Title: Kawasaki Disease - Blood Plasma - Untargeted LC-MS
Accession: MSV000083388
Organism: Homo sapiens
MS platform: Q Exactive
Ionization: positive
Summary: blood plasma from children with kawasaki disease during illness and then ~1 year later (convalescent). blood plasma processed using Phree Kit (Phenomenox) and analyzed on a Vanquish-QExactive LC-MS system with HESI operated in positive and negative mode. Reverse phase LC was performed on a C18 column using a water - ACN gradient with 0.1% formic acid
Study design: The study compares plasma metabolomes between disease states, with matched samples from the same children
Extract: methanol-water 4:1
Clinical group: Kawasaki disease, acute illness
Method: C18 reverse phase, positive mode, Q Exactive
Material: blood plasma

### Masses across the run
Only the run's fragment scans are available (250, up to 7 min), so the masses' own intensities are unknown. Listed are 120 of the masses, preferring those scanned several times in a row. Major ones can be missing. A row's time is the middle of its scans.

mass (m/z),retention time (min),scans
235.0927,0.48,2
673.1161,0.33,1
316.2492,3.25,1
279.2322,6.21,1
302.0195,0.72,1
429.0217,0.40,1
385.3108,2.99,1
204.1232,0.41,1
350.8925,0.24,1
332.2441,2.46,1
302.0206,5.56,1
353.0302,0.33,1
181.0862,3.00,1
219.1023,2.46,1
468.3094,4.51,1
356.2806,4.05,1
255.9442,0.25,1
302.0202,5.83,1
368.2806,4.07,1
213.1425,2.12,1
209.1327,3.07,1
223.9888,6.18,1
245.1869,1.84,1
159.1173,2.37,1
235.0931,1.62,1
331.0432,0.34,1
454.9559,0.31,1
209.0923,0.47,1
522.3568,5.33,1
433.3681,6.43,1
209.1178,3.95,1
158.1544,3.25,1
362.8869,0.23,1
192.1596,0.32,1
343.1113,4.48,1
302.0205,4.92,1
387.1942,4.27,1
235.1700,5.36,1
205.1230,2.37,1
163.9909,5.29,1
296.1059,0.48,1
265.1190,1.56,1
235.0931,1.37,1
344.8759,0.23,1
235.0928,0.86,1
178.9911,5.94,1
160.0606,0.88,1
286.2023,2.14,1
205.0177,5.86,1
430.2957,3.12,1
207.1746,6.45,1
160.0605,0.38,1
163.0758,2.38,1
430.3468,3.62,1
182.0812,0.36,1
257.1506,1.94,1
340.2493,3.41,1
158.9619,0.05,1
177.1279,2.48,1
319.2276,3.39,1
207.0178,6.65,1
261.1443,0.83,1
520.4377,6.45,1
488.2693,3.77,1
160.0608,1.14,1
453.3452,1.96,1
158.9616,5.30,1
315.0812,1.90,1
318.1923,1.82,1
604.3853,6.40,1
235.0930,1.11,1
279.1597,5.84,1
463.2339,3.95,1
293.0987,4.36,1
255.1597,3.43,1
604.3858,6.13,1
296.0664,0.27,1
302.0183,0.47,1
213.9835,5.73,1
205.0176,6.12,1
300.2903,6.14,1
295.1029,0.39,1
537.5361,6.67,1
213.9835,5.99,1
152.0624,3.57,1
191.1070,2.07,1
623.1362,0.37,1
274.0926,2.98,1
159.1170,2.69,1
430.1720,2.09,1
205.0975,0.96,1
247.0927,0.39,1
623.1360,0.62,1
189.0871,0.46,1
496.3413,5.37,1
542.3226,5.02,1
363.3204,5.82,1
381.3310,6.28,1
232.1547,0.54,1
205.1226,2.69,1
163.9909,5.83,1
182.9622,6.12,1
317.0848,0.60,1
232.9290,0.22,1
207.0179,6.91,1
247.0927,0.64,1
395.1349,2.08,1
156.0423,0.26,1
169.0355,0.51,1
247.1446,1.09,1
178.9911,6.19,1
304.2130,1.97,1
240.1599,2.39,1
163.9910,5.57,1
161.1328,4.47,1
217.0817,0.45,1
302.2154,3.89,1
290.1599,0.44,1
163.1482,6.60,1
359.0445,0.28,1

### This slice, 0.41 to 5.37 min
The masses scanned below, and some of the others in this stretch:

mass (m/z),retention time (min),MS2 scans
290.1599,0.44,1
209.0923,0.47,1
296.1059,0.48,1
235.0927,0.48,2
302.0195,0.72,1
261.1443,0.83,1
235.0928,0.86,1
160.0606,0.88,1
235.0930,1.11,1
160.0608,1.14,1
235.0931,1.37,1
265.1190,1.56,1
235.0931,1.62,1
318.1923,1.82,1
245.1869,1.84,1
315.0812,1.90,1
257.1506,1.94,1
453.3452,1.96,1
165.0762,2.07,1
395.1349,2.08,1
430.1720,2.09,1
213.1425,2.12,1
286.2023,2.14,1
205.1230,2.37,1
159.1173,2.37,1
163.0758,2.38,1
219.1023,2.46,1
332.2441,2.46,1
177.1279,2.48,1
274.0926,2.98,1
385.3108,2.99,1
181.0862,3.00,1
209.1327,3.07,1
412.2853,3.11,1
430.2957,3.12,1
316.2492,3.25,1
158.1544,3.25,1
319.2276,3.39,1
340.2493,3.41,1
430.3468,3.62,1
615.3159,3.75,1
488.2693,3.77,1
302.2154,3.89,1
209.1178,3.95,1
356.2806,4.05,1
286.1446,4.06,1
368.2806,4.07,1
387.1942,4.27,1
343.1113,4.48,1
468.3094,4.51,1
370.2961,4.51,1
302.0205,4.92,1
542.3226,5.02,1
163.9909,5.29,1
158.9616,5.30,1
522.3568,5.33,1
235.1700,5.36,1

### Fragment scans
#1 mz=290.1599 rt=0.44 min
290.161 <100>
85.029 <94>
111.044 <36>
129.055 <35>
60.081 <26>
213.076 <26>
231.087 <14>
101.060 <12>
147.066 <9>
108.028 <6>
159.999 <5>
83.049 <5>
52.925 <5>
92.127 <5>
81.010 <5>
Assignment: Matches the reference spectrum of CAR 6:1;O2: C13H23NO6, ion [M+H]+. (acylcarnitine).
Peak formulas, by exact mass: 290.161 precursor; 231.087 C10H15O6+ loss of C3H9N; 213.076 C10H13O5+; 129.055 C6H9O3+; 111.044 C6H7O2+; 101.060 C5H9O2+; 85.029 C4H5O2+; 83.049 C5H7O+; 60.081 C3H10N+

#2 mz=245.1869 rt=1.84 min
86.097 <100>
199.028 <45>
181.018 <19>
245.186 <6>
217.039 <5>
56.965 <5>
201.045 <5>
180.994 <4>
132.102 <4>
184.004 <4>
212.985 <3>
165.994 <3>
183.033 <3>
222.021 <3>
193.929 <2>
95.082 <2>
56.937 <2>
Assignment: Tentatively Leucylleucine, CC(C)CC(N)C(=O)NC(CC(C)C)C(=O)O or a related isomer (C12H24N2O3, [M+H]+). (p = 0.51). Class: Carboxylic acids and derivatives.
Possible structures for C12H24N2O3 [M+H]+ (probability): 0.22 Leucylleucine, CC(C)CC(N)C(=O)NC(CC(C)C)C(=O)O; 0.07 H-Leu-Ile-OH, CCC(C)C(NC(=O)C(N)CC(C)C)C(=O)O; 0.05 Isoleucylisoleucine, CCC(C)C(N)C(=O)NC(C(=O)O)C(C)CC; 0.04 H-Ile-Leu-OH, CCC(C)C(N)C(=O)NC(CC(C)C)C(=O)O; 0.62 other
Peak formulas, by exact mass: 245.186 precursor; 132.102 C6H14NO2+; 86.097 C5H12N+

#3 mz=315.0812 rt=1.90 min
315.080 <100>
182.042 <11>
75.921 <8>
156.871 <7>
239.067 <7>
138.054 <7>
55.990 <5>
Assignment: [M+Na]+ of C10H16N2O8; best candidate, uncertain: EDTA, O=C(O)CN(CCN(CC(=O)O)CC(=O)O)CC(=O)O. (p = 0.62). Class: Carboxylic acids and derivatives.
Possible structures for C10H16N2O8 [M+Na]+ (probability): 0.62 EDTA, O=C(O)CN(CCN(CC(=O)O)CC(=O)O)CC(=O)O; 0.03 C=COON(CCN(CC(=O)O)CC(=O)O)OOC=C; 0.35 other
Peak formulas, by exact mass: 315.080 precursor; 239.067 C10H11N2O5+; 182.042 C6H9NNaO4+

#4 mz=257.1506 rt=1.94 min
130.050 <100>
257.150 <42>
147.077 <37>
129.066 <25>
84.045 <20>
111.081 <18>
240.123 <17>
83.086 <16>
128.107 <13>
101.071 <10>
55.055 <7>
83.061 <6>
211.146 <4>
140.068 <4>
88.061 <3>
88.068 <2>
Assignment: Ion C12H21N2O4+, likely [M+H]+ of C12H20N2O4; structure open. (p = 0.74). Class: Carboxylic acids and derivatives.
Possible structures for C12H20N2O4 [M+H]+ (probability): 0.17 N(2)-[(2E)-3-methylhex-2-enoyl]-glutamine, CCCC(C)=CC(=O)NC(CCC(N)=O)C(=O)O; 0.06 5-amino-2-(hept-2-enoylamino)-5-oxopentanoic acid, CCCCC=CC(=O)NC(CCC(N)=O)C(=O)O (in silico); 0.77 other
Peak formulas, by exact mass: 257.150 precursor; 240.123 C12H18NO4+ loss of NH3; 211.146 C11H19N2O2+ loss of CH2O2; 147.077 C5H11N2O3+; 130.050 C5H8NO3+; 129.066 C5H9N2O2+; 128.107 C7H14NO+; 111.081 C7H11O+; 101.071 C4H9N2O+; 84.045 C4H6NO+; 83.086 C6H11+; 83.061 C4H7N2+; 55.055 C4H7+

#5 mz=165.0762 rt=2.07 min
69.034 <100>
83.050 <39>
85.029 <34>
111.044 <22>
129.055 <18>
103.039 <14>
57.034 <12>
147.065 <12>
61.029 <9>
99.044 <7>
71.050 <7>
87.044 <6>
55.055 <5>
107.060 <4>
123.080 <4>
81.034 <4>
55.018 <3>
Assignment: Ion formula C6H13O5+; adduct and structure open. (p = 1.00). Class: Organooxygen compounds.
Peak formulas, by exact mass: 147.065 C6H11O4+ loss of H2O; 129.055 C6H9O3+ loss of 2 H2O; 111.044 C6H7O2+ loss of 3 H2O; 103.039 C4H7O3+ loss of C2H6O2; 99.044 C5H7O2+; 87.044 C4H7O2+ loss of C2H6O3; 85.029 C4H5O2+; 83.050 C5H7O+; 71.050 C4H7O+ loss of C2H6O4; 69.034 C4H5O+; 61.029 C2H5O2+; 57.034 C3H5O+; 55.055 C4H7+

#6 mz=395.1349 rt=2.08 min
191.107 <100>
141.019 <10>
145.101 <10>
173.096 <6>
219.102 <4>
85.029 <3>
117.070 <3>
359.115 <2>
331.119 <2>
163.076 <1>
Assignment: Ion formula C19H23O9+; adduct and structure open. (p = 0.92).
Peak formulas, by exact mass: 191.107 C12H15O2+; 173.096 C12H13O+; 145.101 C11H13+; 141.019 C6H5O4+

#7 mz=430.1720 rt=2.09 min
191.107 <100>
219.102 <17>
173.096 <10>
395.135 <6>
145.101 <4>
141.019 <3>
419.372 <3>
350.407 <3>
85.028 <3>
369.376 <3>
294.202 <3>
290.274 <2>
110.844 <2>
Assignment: Tentatively CC(Cc1ccc(C(C)C(=O)OC2OC(C(=O)O)C(O)C(O)C2O)cc1)C(=O)O or a related isomer (C19H24O10, [M+NH4]+). (p = 0.50).
Possible structures for C19H24O10 [M+NH4]+ (probability): 0.17 CC(Cc1ccc(C(C)C(=O)OC2OC(C(=O)O)C(O)C(O)C2O)cc1)C(=O)O; 0.83 other
Peak formulas, by exact mass: 395.135 C19H23O9+ loss of H2O + NH3; 219.102 C13H15O3+; 191.107 C12H15O2+; 173.096 C12H13O+; 145.101 C11H13+

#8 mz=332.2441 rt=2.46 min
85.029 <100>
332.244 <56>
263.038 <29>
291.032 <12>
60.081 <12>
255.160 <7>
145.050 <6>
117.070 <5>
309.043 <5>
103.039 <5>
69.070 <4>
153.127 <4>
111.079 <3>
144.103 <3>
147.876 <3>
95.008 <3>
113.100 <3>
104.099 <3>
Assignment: acylcarnitine; CAR 10:0;O; C17H33NO5; [M+H]+.
Peak formulas, by exact mass: 332.244 precursor; 255.160 C14H23O4+; 145.050 C6H9O4+; 117.070 C9H9+; 103.039 C4H7O3+; 85.029 C4H5O2+; 60.081 C3H10N+

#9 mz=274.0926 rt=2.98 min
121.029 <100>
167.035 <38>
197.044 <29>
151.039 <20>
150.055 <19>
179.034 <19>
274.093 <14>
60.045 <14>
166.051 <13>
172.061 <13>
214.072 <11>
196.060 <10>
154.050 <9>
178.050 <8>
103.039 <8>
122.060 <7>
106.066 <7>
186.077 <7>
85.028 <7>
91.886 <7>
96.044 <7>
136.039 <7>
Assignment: Ion C11H16NO7+, likely [M+H-2H2O]+ of C11H19NO9; structure open. (p = 0.88).
Peak formulas, by exact mass: 274.093 precursor; 214.072 C9H12NO5+ loss of C2H4O2; 197.044 C9H9O5+ loss of C2H7NO2; 196.060 C9H10NO4+ loss of C2H6O3; 186.077 C8H12NO4+ loss of C3H4O3; 179.034 C9H7O4+; 178.050 C9H8NO3+; 172.061 C7H10NO4+; 167.035 C8H7O4+; 166.051 C8H8NO3+; 154.050 C7H8NO3+; 151.039 C8H7O3+; 150.055 C8H8NO2+; 136.039 C7H6NO2+; 122.060 C7H8NO+; 121.029 C7H5O2+; 106.066 C7H8N+; 103.039 C4H7O3+; 96.044 C5H6NO+; 85.028 C4H5O2+; 60.045 C2H6NO+

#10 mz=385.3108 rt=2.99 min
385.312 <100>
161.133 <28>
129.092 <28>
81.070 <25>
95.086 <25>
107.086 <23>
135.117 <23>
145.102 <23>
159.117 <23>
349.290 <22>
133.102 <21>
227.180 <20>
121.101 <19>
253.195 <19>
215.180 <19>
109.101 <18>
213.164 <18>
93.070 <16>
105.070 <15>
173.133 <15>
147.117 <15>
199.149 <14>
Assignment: Ion formula C26H41O2+; adduct and structure open. (p = 1.00). Class: Steroids and steroid derivatives.
Peak formulas, by exact mass: 385.312 precursor; 349.290 C26H37+ loss of 2 H2O; 253.195 C19H25+; 227.180 C17H23+; 215.180 C16H23+; 213.164 C16H21+; 199.149 C15H19+; 173.133 C13H17+; 161.133 C12H17+; 159.117 C12H15+; 147.117 C11H15+; 145.102 C11H13+; 135.117 C10H15+; 133.102 C10H13+; 129.092 C7H13O2+; 121.101 C9H13+; 109.101 C8H13+; 107.086 C8H11+; 105.070 C8H9+; 95.086 C7H11+; 93.070 C7H9+; 81.070 C6H9+

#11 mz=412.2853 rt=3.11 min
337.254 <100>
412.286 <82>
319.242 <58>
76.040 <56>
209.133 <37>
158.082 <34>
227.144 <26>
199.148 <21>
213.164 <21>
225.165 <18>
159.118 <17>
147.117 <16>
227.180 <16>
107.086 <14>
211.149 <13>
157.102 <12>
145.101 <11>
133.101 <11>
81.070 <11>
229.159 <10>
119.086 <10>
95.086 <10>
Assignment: Ion formula C26H38NO3+; adduct and structure open. (p = 0.99). Class: Steroids and steroid derivatives.
Peak formulas, by exact mass: 412.286 precursor; 337.254 C24H33O+ loss of C2H5NO2; 319.242 C24H31+ loss of C2H7NO3; 229.159 C16H21O+; 227.180 C17H23+; 227.144 C16H19O+; 225.165 C17H21+; 213.164 C16H21+; 211.149 C16H19+; 209.133 C16H17+; 199.148 C15H19+; 159.118 C12H15+; 158.082 C7H12NO3+; 157.102 C12H13+; 147.117 C11H15+; 145.101 C11H13+; 133.101 C10H13+; 119.086 C9H11+; 107.086 C8H11+; 95.086 C7H11+; 81.070 C6H9+; 76.040 C2H6NO2+

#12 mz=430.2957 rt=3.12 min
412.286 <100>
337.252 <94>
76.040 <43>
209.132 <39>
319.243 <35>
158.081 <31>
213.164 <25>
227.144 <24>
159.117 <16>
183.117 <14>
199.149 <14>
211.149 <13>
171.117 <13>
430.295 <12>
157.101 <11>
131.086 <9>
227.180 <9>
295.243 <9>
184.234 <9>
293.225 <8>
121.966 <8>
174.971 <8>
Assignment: Ion formula C26H40NO4+; adduct and structure open. (p = 1.00). Class: Steroids and steroid derivatives.
Peak formulas, by exact mass: 430.295 precursor; 412.286 C26H38NO3+ loss of H2O; 337.252 C24H33O+ loss of C2H7NO3; 319.243 C24H31+; 295.243 C22H31+; 227.180 C17H23+; 227.144 C16H19O+; 213.164 C16H21+; 211.149 C16H19+; 209.132 C16H17+; 199.149 C15H19+; 183.117 C14H15+; 171.117 C13H15+; 159.117 C12H15+; 158.081 C7H12NO3+; 157.101 C12H13+; 131.086 C10H11+; 76.040 C2H6NO2+

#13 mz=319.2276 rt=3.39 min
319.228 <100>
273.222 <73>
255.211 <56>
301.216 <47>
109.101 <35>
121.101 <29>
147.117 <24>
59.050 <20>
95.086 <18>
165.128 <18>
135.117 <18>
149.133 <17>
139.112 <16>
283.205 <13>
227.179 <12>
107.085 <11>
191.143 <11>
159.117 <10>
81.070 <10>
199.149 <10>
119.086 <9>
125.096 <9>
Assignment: Ion C20H31O3+, likely [M+H]+ of C20H30O3; structure open. (p = 0.91). Class: Prenol lipids.
Possible structures (probability): 0.23 Isosteviol, CC12CCC3C(CCC4C(C)(C(=O)O)CCCC34C)(CC1=O)C2 as [M+H]+; 0.12 Steviol, C=C1CC23CCC4C(C)(C(=O)O)CCCC4(C)C2CCC1(O)C3 as [M+H]+; 0.08 C=C1CCC2C(C)(C(=O)O)CCCC2(C)C1CCC(=CCO)CO as [M+H-H2O]+; 0.57 other
Peak formulas, by exact mass: 319.228 precursor; 301.216 C20H29O2+ loss of H2O; 273.222 C19H29O+ loss of CH2O2; 255.211 C19H27+ loss of CH2O2 + H2O; 227.179 C17H23+ loss of C3H8O3; 199.149 C15H19+; 191.143 C13H19O+; 165.128 C11H17O+; 159.117 C12H15+; 149.133 C11H17+; 147.117 C11H15+; 139.112 C9H15O+; 135.117 C10H15+; 125.096 C8H13O+; 121.101 C9H13+; 119.086 C9H11+; 109.101 C8H13+; 107.085 C8H11+; 95.086 C7H11+; 81.070 C6H9+; 59.050 C3H7O+

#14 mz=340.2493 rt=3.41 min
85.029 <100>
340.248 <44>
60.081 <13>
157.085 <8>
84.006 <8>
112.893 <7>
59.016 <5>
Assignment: Ion formula C19H34NO4+; adduct and structure open. (p = 0.95). Class: Fatty Acyls.
Peak formulas, by exact mass: 340.248 precursor; 85.029 C4H5O2+; 60.081 C3H10N+

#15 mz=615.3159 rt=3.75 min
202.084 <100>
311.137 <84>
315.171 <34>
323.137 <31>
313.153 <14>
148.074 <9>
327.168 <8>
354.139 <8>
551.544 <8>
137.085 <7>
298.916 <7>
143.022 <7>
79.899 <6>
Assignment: Ion C33H44N4NaO6+, likely [M+Na]+ of C33H44N4O6; structure open. (p = 0.88). Class: Tetrapyrroles and derivatives.
Possible structures for C33H44N4O6 [M+Na]+ (probability): 0.14 C=CC1=C(C)C(Cc2[nH]c(CC3=C(CCC(=O)O)C(C)C(=CC4NC(=O)C(C)C4CC)N3)c(CCC(=O)O)c2C)NC1=O; 0.86 other
Peak formulas, by exact mass: 315.171 C18H23N2O3+; 313.153 C16H22N2NaO3+; 202.084 C10H13NNaO2+; 148.074 C7H11NNaO+; 143.022 C6H4N2NaO+

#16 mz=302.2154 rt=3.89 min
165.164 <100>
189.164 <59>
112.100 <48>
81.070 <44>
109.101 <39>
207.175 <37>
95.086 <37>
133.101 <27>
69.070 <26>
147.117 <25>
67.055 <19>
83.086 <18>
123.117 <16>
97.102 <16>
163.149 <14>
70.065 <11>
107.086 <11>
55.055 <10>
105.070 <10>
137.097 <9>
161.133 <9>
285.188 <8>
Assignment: Ion formula probably C16H32NO2S+. (p = 0.81).
Peak formulas, by exact mass: 285.188 C16H29O2S+ loss of NH3; 207.175 C14H23O+; 189.164 C14H21+; 165.164 C12H21+; 163.149 C12H19+; 161.133 C12H17+; 147.117 C11H15+; 137.097 C9H13O+; 133.101 C10H13+; 123.117 C9H15+; 109.101 C8H13+; 107.086 C8H11+; 105.070 C8H9+; 97.102 C7H13+; 95.086 C7H11+; 83.086 C6H11+; 81.070 C6H9+; 70.065 C4H8N+; 69.070 C5H9+; 67.055 C5H7+; 55.055 C4H7+

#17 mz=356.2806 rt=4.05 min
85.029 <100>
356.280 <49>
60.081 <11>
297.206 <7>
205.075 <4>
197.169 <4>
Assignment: Lipid: CAR 13:1 (C20H37NO4, [M+H]+). Double-bond position and branching are not determined.
Peak formulas, by exact mass: 356.280 precursor; 297.206 C17H29O4+ loss of C3H9N; 85.029 C4H5O2+; 60.081 C3H10N+

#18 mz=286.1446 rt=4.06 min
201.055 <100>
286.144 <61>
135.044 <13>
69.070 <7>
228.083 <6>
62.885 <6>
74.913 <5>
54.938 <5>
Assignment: Ion formula C17H20NO3+; adduct and structure open. (p = 1.00). Class: Benzodioxoles.
Peak formulas, by exact mass: 286.144 precursor; 201.055 C12H9O3+ loss of C5H11N; 135.044 C8H7O2+; 69.070 C5H9+

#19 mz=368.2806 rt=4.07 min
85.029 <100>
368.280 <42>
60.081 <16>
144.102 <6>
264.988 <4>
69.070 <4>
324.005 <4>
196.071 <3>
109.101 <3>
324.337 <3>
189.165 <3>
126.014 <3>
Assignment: Ion formula C21H38NO4+; adduct and structure open. (p = 0.99). Class: Fatty Acyls.
Peak formulas, by exact mass: 368.280 precursor; 144.102 C7H14NO2+; 85.029 C4H5O2+; 60.081 C3H10N+

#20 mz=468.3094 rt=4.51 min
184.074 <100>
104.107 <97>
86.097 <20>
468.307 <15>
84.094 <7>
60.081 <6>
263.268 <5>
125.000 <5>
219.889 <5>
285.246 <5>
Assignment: LPC 14:0, C22H46NO7P, [M+H]+; lysophosphatidylcholine by its class-specific fragments.
Peak formulas, by exact mass: 468.307 precursor; 184.074 C5H15NO4P+; 125.000 C2H6O4P+; 104.107 C5H14NO+; 86.097 C5H12N+; 60.081 C3H10N+

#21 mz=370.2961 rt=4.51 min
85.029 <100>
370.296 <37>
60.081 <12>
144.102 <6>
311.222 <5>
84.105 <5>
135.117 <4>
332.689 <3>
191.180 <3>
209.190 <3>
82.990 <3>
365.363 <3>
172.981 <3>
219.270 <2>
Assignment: acylcarnitine; CAR 14:1; C21H39NO4; [M+H]+.
Peak formulas, by exact mass: 370.296 precursor; 311.222 C18H31O4+ loss of C3H9N; 144.102 C7H14NO2+; 135.117 C10H15+; 85.029 C4H5O2+; 60.081 C3H10N+

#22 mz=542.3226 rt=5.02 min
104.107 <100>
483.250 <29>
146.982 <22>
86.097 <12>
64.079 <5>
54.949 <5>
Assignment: Ion C26H50NNaO7P+, likely [M+Na]+ of C26H50NO7P; structure open. (p = 0.99). Class: Glycerophospholipids.
Peak formulas, by exact mass: 483.250 C23H41NaO7P+ loss of C3H9N; 146.982 C2H5NaO4P+; 104.107 C5H14NO+; 86.097 C5H12N+

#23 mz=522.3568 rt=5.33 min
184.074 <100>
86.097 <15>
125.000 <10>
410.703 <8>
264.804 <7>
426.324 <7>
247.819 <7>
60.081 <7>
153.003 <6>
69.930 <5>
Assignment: Ion formula C26H53NO7P+; adduct and structure open. (p = 1.00). Class: Glycerophospholipids.
Peak formulas, by exact mass: 184.074 C5H15NO4P+; 125.000 C2H6O4P+; 86.097 C5H12N+; 60.081 C3H10N+

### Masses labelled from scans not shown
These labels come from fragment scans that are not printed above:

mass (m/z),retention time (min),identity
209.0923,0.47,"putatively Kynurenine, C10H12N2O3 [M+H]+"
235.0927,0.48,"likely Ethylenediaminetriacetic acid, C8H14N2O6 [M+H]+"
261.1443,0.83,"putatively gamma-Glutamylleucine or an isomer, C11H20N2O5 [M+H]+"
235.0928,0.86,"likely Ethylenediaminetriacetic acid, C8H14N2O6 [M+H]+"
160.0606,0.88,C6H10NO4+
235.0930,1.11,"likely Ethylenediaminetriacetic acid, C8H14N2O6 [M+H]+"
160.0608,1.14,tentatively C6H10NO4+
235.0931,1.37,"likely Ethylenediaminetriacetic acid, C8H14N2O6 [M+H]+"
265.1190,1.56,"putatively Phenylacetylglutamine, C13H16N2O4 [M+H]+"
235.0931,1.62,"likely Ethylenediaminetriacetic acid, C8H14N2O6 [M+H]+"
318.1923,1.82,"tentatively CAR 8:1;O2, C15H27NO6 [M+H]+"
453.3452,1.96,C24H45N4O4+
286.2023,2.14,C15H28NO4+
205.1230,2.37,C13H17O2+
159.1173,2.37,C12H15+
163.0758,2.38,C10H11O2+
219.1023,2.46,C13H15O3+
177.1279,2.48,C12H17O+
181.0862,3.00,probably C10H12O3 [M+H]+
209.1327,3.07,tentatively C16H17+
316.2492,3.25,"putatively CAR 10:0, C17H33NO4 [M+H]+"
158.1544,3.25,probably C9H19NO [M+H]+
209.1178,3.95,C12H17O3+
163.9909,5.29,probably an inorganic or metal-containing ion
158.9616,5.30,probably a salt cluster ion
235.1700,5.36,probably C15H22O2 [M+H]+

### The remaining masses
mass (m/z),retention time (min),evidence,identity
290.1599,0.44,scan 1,"putatively CAR 6:1;O2, C13H23NO6 [M+H]+"
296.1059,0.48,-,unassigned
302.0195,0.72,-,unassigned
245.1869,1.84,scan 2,"tentatively Leucylleucine or an isomer, C12H24N2O3 [M+H]+"
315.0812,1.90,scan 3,"tentatively EDTA, C10H16N2O8 [M+Na]+, usually a lab contaminant"
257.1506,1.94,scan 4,probably C12H20N2O4 [M+H]+
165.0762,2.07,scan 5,C6H13O5+
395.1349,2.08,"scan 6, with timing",probably [M+H-H2O]+ of the molecule that gives 430.1720 (C19H24O10)
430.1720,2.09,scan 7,"tentatively CC(Cc1ccc(C(C)C(=O)OC2OC(C(=O)O)C(O)C(O)C2O)cc1)C(=O)O or an isomer, C19H24O10 [M+NH4]+"
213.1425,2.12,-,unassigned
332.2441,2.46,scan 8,"CAR 10:0;O, C17H33NO5 [M+H]+"
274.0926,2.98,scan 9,probably C11H19NO9 [M+H-2H2O]+
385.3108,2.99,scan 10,C26H41O2+
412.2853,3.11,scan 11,C26H38NO3+
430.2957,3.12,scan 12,C26H40NO4+
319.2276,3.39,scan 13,probably C20H30O3 [M+H]+
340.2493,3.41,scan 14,C19H34NO4+
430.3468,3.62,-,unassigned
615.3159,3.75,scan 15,probably C33H44N4O6 [M+Na]+
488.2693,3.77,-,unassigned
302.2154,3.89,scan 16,tentatively C16H32NO2S+
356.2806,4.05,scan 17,"CAR 13:1, C20H37NO4 [M+H]+"
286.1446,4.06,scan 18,C17H20NO3+
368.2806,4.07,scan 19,C21H38NO4+
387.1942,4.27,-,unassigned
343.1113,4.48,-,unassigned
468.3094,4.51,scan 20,"LPC 14:0, C22H46NO7P [M+H]+"
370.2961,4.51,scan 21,"CAR 14:1, C21H39NO4 [M+H]+"
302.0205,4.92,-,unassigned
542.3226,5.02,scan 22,probably C26H50NO7P [M+Na]+
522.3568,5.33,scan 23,C26H53NO7P+

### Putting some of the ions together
- At 2.09 min, 2 masses probably come from one molecule, tentatively CC(Cc1ccc(C(C)C(=O)OC2OC(C(=O)O)C(O)C(O)C2O)cc1)C(=O)O or an isomer (C19H24O10): 430.1720 [M+NH4]+ and 395.1349 [M+H-H2O]+.